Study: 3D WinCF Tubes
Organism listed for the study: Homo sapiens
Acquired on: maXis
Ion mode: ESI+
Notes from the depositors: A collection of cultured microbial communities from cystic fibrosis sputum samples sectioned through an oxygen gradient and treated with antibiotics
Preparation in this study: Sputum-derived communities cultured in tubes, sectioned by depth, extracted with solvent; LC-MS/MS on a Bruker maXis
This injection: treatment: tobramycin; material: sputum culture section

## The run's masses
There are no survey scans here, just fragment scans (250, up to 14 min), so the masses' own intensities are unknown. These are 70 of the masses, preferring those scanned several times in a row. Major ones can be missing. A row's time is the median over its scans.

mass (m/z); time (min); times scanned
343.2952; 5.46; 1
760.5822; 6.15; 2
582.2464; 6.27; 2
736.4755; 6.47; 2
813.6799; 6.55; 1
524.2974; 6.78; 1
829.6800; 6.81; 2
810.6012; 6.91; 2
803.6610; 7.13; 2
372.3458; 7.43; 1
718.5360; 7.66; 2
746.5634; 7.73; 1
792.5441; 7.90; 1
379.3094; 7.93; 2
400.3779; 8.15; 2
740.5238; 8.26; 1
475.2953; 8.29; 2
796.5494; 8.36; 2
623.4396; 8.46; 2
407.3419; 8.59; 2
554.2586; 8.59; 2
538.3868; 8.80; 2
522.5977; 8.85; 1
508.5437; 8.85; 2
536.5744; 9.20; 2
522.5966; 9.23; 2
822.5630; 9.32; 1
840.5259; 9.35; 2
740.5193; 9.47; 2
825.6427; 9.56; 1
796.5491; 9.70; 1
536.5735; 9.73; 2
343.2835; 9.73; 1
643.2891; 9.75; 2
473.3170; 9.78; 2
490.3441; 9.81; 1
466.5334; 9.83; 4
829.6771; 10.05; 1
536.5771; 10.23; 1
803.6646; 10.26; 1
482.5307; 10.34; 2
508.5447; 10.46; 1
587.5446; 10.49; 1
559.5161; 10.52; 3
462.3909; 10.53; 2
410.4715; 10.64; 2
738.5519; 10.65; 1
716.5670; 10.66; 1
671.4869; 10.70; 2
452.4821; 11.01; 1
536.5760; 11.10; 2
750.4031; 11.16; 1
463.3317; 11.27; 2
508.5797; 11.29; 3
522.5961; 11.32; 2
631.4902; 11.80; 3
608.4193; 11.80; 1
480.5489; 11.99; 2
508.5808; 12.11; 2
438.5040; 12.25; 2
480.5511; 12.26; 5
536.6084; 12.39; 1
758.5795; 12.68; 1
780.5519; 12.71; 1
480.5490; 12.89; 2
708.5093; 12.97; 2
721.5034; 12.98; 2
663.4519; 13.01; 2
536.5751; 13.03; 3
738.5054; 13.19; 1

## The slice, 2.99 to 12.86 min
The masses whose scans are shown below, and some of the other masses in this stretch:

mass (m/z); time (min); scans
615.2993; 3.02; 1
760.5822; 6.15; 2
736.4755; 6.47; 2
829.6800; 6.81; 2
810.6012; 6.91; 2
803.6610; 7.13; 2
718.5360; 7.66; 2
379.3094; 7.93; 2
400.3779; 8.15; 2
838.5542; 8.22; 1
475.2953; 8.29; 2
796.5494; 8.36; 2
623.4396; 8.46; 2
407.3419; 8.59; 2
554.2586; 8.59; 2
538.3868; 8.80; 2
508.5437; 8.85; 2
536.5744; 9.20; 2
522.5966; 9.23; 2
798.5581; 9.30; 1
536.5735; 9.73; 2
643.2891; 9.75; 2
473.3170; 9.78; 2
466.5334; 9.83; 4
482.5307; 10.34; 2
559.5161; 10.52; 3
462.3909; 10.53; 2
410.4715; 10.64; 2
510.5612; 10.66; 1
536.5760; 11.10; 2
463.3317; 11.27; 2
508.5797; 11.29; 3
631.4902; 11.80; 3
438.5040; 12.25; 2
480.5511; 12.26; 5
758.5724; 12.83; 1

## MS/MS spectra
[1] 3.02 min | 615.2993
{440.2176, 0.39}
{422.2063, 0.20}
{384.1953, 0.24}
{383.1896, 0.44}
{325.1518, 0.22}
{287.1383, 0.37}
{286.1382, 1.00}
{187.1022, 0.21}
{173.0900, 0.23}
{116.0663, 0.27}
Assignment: Unassigned.

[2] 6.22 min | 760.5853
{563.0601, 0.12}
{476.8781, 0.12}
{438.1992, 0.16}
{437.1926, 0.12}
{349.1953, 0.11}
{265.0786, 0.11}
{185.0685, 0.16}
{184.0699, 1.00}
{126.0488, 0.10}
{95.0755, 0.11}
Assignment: Ion formula C42H83NO8P+; adduct and structure open.

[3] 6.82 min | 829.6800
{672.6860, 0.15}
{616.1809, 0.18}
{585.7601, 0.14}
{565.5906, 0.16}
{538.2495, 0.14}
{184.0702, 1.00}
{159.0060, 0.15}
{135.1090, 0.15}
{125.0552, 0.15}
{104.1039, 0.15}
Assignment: Ion formula probably C47H94N2O7P+.

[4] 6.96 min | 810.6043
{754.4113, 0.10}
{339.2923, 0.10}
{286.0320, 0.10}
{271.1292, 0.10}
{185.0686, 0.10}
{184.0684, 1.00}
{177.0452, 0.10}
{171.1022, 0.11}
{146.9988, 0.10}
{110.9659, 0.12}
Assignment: Ion formula probably C46H85NO8P+. Some main peaks are unassigned, so the spectrum may be mixed.

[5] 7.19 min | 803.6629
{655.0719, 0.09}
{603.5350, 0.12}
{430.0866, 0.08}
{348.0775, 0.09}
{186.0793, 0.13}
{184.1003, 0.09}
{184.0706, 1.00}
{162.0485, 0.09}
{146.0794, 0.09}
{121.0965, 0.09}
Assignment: Ion formula probably C45H92N2O7P+.

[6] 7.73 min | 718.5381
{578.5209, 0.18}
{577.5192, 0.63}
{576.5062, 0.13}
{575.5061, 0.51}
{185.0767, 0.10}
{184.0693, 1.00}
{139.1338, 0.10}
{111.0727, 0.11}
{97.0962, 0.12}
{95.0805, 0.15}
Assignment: Ion formula C39H77NO8P+; adduct and structure open.

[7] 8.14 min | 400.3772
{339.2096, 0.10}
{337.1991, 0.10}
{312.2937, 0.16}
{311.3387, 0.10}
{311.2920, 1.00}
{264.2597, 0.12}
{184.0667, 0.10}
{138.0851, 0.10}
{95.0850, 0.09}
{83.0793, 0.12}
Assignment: Ion formula probably C24H50NO3+.
Peak assignments: 95.0850: C7H11+; 311.2920: C20H39O2+ (C4H11NO lost)

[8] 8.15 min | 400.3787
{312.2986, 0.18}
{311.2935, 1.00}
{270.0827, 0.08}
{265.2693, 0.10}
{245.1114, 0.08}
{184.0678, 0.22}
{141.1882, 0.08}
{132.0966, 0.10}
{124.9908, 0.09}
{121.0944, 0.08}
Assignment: Ion formula probably C24H50NO3+.
Peak assignments: 311.2935: C20H39O2+ (C4H11NO lost)

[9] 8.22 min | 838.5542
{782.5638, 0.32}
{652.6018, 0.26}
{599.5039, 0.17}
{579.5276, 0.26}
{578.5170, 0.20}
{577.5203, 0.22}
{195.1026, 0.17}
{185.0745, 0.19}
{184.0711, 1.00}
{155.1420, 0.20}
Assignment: Ion formula probably C46H81NO10P+. A better scan would help confirm this.
Peak assignments: 155.1420: C10H19O+; 195.1026: C11H15O3+; 599.5039: C39H67O4+; 652.6018: C44H78NO2+; 782.5638: C44H81NO8P+ (C2O2 lost)

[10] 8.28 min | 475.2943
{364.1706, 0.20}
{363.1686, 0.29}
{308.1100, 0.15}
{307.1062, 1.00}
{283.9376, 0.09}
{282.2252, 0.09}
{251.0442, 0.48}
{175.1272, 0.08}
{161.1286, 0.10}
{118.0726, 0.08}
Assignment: Ion formula probably C30H39N2O3+.
Peak assignments: 161.1286: C7H17N2O2+; 307.1062: C18H15N2O3+; 363.1686: C22H23N2O3+

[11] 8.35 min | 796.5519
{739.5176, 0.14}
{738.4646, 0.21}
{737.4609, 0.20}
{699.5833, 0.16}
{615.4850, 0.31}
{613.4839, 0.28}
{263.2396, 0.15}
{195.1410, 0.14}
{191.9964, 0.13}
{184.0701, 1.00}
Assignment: Ion formula probably C44H79NO9P+. A better scan would help confirm this.

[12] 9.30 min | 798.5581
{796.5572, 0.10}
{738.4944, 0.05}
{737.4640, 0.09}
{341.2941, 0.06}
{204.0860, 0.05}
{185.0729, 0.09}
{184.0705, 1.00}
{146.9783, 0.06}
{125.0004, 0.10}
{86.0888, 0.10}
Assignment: Ion formula probably C44H81NO9P+.

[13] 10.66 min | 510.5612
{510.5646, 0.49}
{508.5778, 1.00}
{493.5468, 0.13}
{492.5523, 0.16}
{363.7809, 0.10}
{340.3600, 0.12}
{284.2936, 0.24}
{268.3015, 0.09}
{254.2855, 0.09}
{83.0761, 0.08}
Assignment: Ion formula probably C34H72NO+.

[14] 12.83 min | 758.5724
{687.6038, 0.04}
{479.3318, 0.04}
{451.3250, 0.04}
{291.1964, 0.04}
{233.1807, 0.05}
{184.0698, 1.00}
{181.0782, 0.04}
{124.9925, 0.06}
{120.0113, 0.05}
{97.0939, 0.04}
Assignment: Ion formula C42H81NO8P+; adduct and structure open.

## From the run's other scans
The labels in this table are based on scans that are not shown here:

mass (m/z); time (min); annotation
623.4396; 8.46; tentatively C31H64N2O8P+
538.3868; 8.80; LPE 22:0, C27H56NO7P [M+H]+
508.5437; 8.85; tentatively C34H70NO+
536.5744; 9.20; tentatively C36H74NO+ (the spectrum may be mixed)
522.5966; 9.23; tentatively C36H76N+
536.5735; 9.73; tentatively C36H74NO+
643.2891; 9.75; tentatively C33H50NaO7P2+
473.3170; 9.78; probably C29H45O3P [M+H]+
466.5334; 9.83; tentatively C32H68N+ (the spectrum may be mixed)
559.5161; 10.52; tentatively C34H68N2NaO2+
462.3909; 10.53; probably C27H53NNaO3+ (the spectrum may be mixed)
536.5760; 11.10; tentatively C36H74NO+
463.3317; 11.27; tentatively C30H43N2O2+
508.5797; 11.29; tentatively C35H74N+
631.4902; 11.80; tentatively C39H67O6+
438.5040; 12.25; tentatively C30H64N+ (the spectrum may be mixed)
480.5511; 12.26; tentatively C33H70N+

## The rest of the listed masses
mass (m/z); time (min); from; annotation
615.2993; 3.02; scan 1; not assigned
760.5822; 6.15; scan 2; probably C42H83NO8P+
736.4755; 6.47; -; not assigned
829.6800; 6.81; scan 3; tentatively C47H94N2O7P+
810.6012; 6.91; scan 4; tentatively C46H85NO8P+ (the spectrum may be mixed)
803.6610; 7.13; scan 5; tentatively C45H92N2O7P+
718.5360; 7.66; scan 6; probably C39H77NO8P+
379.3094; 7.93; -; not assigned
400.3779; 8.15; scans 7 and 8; tentatively C24H50NO3+
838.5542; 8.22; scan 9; tentatively C46H81NO10P+
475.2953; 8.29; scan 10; tentatively C30H39N2O3+
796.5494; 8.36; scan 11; tentatively C44H79NO9P+
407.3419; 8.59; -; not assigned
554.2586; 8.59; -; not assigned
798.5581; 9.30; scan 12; tentatively C44H81NO9P+
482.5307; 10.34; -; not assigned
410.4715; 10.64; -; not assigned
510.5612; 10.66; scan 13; tentatively C34H72NO+
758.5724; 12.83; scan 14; probably C42H81NO8P+